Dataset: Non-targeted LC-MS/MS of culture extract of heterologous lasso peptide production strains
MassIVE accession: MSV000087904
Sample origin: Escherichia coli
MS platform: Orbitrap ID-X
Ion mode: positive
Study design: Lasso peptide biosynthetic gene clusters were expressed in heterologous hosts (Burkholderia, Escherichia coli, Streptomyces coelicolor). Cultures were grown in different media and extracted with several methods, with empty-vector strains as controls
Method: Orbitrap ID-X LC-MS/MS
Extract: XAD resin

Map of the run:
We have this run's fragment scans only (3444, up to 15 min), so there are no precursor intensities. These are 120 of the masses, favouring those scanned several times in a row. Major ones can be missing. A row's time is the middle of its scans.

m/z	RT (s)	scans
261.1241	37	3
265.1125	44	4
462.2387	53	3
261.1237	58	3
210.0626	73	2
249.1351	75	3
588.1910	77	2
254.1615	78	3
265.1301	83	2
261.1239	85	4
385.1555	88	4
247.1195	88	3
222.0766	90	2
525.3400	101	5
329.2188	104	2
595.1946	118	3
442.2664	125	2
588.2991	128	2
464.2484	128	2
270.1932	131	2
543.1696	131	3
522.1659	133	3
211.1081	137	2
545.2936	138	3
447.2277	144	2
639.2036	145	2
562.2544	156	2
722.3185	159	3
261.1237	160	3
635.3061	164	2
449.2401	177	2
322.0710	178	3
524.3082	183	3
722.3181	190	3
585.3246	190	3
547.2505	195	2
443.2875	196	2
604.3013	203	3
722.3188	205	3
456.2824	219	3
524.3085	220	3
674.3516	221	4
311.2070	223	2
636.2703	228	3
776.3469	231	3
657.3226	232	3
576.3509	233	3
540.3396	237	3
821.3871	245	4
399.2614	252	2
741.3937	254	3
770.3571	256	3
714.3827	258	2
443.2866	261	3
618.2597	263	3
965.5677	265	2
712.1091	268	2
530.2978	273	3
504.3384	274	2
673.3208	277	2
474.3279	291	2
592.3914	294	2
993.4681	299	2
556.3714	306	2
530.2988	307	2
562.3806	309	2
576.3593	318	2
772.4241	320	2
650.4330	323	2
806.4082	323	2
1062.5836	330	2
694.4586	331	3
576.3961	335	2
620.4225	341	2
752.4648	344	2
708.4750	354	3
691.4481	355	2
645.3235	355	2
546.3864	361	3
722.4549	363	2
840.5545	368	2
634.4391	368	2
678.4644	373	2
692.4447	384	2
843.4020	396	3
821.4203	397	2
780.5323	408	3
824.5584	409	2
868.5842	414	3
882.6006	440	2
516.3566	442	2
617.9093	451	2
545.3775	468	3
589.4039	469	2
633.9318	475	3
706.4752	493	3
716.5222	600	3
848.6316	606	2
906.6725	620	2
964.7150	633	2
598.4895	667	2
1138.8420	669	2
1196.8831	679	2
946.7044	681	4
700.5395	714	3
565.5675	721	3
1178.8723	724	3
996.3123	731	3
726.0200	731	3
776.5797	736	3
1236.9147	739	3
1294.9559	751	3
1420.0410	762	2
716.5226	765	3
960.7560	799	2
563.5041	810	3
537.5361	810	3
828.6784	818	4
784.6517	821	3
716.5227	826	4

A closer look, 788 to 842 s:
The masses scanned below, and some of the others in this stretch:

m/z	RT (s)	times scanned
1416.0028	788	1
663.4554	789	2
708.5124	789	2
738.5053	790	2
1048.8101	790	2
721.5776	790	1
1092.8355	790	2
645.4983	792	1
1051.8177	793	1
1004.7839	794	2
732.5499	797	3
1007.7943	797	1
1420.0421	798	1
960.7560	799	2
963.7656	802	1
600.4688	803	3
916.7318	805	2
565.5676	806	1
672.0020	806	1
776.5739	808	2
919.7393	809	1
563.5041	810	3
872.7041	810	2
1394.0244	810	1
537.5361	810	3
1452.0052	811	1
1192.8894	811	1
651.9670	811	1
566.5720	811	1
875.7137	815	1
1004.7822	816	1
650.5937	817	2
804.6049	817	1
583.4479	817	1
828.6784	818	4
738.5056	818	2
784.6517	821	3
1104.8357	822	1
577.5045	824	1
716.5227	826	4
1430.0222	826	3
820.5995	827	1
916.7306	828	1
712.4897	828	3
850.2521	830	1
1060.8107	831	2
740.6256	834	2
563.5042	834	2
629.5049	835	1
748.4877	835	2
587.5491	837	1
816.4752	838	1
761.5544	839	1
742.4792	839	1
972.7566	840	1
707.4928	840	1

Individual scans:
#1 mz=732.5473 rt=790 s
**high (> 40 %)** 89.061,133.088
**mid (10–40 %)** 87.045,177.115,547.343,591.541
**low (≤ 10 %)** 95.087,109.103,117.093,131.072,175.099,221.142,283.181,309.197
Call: Best ion formula, uncertain: C36H78NO13+. This scan alone may not settle the call.

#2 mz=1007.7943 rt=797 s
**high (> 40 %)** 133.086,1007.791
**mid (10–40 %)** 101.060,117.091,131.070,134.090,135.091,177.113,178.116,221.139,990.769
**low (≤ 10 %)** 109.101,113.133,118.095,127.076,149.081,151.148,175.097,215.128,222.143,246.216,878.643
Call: Best ion formula, uncertain: C54H112NaO14+. Another ion of the same compound would help confirm this. Estimated probability 0.69.
Fragment ions:
- m/z 101.060 C5H9O2+
- m/z 109.101 C8H13+
- m/z 113.133 C8H17+
- m/z 117.091 C6H13O2+
- m/z 127.076 C7H11O2+
- m/z 131.070 C6H11O3+
- m/z 149.081 C6H13O4+
- m/z 151.148 C11H19+
- m/z 175.097 C8H15O4+
- m/z 215.128 C11H19O4+
- m/z 1007.791 precursor

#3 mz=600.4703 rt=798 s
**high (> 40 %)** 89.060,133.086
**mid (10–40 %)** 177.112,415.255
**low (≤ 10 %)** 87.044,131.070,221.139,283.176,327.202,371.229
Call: Likely Polidocanol, CCCCCCCCCCCCOCCOCCOCCOCCOCCOCCOCCOCCOCCO or a close isomer (C30H62O10, [M+NH4]+). Estimated probability 0.86. Likely class: Organooxygen compounds.
Fragment ions:
- m/z 87.044 C4H7O2+
- m/z 89.060 C4H9O2+
- m/z 177.112 C8H17O4+
- m/z 415.255 C18H39O10+

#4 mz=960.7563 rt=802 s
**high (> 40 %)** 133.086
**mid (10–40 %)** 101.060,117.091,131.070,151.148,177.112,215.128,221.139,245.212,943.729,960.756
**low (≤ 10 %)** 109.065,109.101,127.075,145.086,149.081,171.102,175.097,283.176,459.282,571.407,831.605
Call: Precursor loses NH3 to 943.729. Low-mass fragments fit 171.102 C9H15O3+, 151.148 C11H19+, 131.070 C6H11O3+, 127.075 C7H11O2+, 117.091 C6H13O2+, 109.101 C8H13+, 109.065 C7H9O+. No confident formula. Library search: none.

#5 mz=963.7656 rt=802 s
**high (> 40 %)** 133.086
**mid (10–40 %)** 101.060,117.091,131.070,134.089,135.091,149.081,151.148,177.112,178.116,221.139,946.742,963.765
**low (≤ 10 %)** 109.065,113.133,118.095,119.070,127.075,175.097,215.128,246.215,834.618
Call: Low-mass fragments fit 151.148 C11H19+, 131.070 C6H11O3+, 127.075 C7H11O2+, 119.070 C5H11O3+, 117.091 C6H13O2+, 113.133 C8H17+, 109.065 C7H9O+, 101.060 C5H9O2+. No confident formula. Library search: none.

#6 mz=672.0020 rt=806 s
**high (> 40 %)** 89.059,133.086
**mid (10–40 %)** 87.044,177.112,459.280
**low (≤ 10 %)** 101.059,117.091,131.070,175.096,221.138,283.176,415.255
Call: Low-mass fragments fit 89.059 C4H9O2+, 87.044 C4H7O2+. No confident formula. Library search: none.

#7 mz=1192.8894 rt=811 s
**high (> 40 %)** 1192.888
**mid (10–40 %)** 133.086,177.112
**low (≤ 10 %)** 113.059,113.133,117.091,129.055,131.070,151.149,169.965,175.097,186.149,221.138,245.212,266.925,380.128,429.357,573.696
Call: Low-mass fragments fit 151.149 C11H19+, 129.055 C6H9O3+, 117.091 C6H13O2+, 113.133 C8H17+. No confident formula. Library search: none.

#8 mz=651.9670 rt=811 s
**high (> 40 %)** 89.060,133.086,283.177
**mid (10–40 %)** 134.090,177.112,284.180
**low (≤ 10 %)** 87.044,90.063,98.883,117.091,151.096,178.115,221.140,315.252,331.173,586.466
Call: Low-mass fragments fit 89.060 C4H9O2+, 87.044 C4H7O2+. No confident formula. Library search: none.

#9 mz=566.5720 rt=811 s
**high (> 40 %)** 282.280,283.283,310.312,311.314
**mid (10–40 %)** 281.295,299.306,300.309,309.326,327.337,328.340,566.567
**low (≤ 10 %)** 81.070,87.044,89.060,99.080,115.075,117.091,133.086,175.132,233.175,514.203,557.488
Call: Composition C36H73N2O2+; not identified further. What was isolated is the M+1 isotope of that ion.

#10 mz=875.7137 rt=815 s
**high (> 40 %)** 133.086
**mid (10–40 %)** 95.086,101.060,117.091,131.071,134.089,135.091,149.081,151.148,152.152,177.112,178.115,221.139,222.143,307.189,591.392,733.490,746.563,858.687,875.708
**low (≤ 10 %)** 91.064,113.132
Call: Precursor loses NH3 to 858.687. Low-mass fragments fit 151.148 C11H19+, 131.071 C6H11O3+, 117.091 C6H13O2+, 113.132 C8H17+, 101.060 C5H9O2+, 95.086 C7H11+. No confident formula. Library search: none.

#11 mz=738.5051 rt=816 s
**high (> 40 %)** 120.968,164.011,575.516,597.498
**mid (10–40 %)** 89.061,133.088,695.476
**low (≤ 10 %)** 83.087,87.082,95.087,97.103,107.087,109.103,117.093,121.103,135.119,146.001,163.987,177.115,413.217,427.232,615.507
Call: Ion C39H74NNaO8P+, likely [M+Na]+ of C39H74NO8P; structure open. Estimated probability 0.77. Likely class: Glycerophospholipids.
Fragment ions:
- m/z 120.968 C2H2O4P+
- m/z 146.001 C4H5NO3P+
- m/z 575.516 C34H72O4P+

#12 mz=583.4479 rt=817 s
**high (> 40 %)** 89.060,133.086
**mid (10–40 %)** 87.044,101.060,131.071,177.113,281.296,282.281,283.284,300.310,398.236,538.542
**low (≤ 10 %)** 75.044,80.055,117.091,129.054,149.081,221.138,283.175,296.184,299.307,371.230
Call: Low-mass fragments fit 131.071 C6H11O3+, 101.060 C5H9O2+, 89.060 C4H9O2+, 87.044 C4H7O2+, 75.044 C3H7O2+. No confident formula. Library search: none.

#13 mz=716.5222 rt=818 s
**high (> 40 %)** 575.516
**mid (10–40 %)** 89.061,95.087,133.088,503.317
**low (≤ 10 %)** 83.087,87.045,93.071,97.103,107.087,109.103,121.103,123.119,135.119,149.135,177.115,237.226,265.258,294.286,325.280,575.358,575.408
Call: Ion C39H75NO8P+, likely [M+H]+ of C39H74NO8P; structure open. Estimated probability 0.77. Likely class: Glycerophospholipids.
Fragment ions:
- m/z 575.516 C34H72O4P+

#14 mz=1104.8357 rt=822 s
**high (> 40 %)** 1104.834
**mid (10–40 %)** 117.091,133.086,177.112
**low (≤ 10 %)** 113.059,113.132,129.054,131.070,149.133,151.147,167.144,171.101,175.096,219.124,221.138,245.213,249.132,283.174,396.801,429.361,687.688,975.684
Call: Low-mass fragments fit 151.147 C11H19+, 149.133 C11H17+, 113.132 C8H17+. No confident formula. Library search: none.

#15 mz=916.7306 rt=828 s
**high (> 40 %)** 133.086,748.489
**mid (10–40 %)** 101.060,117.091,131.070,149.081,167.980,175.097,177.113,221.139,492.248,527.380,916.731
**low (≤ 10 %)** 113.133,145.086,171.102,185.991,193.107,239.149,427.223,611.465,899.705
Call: Low-mass fragments fit 171.102 C9H15O3+, 145.086 C7H13O3+, 131.070 C6H11O3+, 117.091 C6H13O2+, 113.133 C8H17+, 101.060 C5H9O2+. No confident formula. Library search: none.

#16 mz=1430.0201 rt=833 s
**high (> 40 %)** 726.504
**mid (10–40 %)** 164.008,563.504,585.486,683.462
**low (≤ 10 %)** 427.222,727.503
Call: Best ion formula, uncertain: C76H148N2NaO16P2+. Some main peaks are unassigned, so the spectrum may be mixed.

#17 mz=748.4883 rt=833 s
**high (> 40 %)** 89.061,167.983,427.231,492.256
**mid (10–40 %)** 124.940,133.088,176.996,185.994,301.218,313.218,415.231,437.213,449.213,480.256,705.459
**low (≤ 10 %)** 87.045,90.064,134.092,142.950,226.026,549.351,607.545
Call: Candidate ion formulas, none certain: C40H72NNaO8P+, score 0.17. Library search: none.

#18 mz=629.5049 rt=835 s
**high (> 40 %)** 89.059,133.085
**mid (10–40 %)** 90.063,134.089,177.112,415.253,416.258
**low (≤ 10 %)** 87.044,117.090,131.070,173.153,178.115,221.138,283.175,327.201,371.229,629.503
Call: Best ion formula, uncertain: C32H70NO10+. What was isolated is the M+1 isotope of that ion. Estimated probability 0.78.

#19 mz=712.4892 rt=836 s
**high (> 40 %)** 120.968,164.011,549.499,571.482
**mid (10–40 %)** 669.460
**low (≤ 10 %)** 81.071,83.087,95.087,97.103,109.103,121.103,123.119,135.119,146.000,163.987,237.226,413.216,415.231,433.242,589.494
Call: Ion C37H72NNaO8P+, likely [M+Na]+ of C37H72NO8P; structure open. Estimated probability 0.74.
Fragment ions:
- m/z 120.968 C2H2O4P+
- m/z 549.499 C32H70O4P+
- m/z 571.482 C32H69NaO4P+

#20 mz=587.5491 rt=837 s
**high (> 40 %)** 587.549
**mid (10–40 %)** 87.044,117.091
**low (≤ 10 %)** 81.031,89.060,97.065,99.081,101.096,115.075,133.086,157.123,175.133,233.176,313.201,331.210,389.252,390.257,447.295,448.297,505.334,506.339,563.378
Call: [M+Na]+ of C36H72N2O2; a weak lead is N-[2-(hexadecanoylamino)ethyl]octadecanamide, CCCCCCCCCCCCCCCCCC(=O)NCCNC(=O)CCCCCCCCCCCCCCC or something close to it. Another ion of the same compound would help confirm this. Estimated probability 0.66.
Fragment ions:
- m/z 81.031 C3H6NaO+
- m/z 87.044 C4H7O2+
- m/z 97.065 C6H9O+
- m/z 99.081 C6H11O+
- m/z 101.096 C6H13O+
- m/z 115.075 C6H11O2+
- m/z 117.091 C6H13O2+
- m/z 157.123 C9H17O2+
- m/z 587.549 precursor

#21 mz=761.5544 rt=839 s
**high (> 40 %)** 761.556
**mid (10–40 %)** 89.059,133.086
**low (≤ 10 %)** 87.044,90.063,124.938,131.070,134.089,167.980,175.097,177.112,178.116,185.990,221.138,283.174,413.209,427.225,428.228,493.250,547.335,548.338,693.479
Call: Low-mass fragments fit 131.070 C6H11O3+, 89.059 C4H9O2+, 87.044 C4H7O2+. No confident formula. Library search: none.

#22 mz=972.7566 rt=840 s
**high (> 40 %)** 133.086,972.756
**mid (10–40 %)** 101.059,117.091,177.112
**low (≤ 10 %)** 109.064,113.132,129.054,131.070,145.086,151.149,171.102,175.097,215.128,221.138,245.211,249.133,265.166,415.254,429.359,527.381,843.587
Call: Low-mass fragments fit 151.149 C11H19+, 145.086 C7H13O3+, 113.132 C8H17+. No confident formula. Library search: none.

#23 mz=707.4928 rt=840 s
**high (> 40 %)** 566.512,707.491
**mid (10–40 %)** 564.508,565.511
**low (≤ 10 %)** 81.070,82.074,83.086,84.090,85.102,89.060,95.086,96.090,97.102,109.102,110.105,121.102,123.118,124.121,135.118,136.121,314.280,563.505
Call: Low-mass fragments fit 109.102 C8H13+, 97.102 C7H13+, 95.086 C7H11+, 83.086 C6H11+, 81.070 C6H9+. No confident formula. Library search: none.

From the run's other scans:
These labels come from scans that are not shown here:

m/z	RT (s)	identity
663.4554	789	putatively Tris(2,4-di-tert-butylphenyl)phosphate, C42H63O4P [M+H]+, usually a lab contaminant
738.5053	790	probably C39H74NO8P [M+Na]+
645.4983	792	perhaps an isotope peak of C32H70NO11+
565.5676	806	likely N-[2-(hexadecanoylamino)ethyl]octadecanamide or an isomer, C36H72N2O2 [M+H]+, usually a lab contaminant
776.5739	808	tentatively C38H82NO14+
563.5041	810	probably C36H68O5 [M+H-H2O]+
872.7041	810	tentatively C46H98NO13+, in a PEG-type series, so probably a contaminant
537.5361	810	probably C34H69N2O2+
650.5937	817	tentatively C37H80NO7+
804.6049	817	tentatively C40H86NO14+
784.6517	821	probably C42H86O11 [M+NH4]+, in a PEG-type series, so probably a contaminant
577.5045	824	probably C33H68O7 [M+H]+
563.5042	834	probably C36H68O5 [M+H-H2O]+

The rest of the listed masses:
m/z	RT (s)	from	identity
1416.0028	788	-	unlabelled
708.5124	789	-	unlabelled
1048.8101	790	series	probably a PEG-type polymer or detergent, one of a series with steps of C2H4O
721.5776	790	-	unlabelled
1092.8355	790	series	probably a PEG-type polymer or detergent, one of a series with steps of C2H4O
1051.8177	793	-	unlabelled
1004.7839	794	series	probably a PEG-type polymer or detergent, one of a series with steps of C2H4O
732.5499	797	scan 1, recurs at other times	tentatively C36H78NO13+ (perhaps background, or a peak's tail)
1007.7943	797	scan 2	tentatively C54H112NaO14+
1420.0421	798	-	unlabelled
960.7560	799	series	probably a PEG-type polymer or detergent, one of a series with steps of C2H4O
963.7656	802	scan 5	unlabelled
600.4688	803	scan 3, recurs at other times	likely Polidocanol or an isomer, C30H62O10 [M+NH4]+, usually a lab contaminant (perhaps background, or a peak's tail)
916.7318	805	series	probably a PEG-type polymer or detergent, one of a series with steps of C2H4O
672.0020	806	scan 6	unlabelled
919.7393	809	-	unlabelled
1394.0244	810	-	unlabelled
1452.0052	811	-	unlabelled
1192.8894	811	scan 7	unlabelled
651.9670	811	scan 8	unlabelled
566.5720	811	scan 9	perhaps an isotope peak of C36H73N2O2+
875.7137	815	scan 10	unlabelled
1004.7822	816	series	probably a PEG-type polymer or detergent, one of a series with steps of C2H4O
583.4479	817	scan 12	unlabelled
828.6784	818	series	probably a PEG-type polymer or detergent, one of a series with steps of C2H4O
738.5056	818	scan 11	probably C39H74NO8P [M+Na]+
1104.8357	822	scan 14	unlabelled
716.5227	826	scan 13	probably C39H74NO8P [M+H]+
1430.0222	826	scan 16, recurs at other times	tentatively C76H148N2NaO16P2+ (the spectrum may be mixed) (perhaps background, or a peak's tail)
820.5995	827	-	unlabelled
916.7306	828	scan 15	unlabelled
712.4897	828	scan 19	probably C37H72NO8P [M+Na]+
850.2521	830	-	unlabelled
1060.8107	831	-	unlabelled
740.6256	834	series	probably a PEG-type polymer or detergent, one of a series with steps of C2H4O
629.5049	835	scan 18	perhaps an isotope peak of C32H70NO10+
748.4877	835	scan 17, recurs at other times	unlabelled (perhaps background, or a peak's tail)
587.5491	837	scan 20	tentatively N-[2-(hexadecanoylamino)ethyl]octadecanamide or an isomer, C36H72N2O2 [M+Na]+, usually a lab contaminant
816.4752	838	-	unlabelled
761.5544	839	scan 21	unlabelled
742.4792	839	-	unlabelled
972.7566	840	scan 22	unlabelled
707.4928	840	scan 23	unlabelled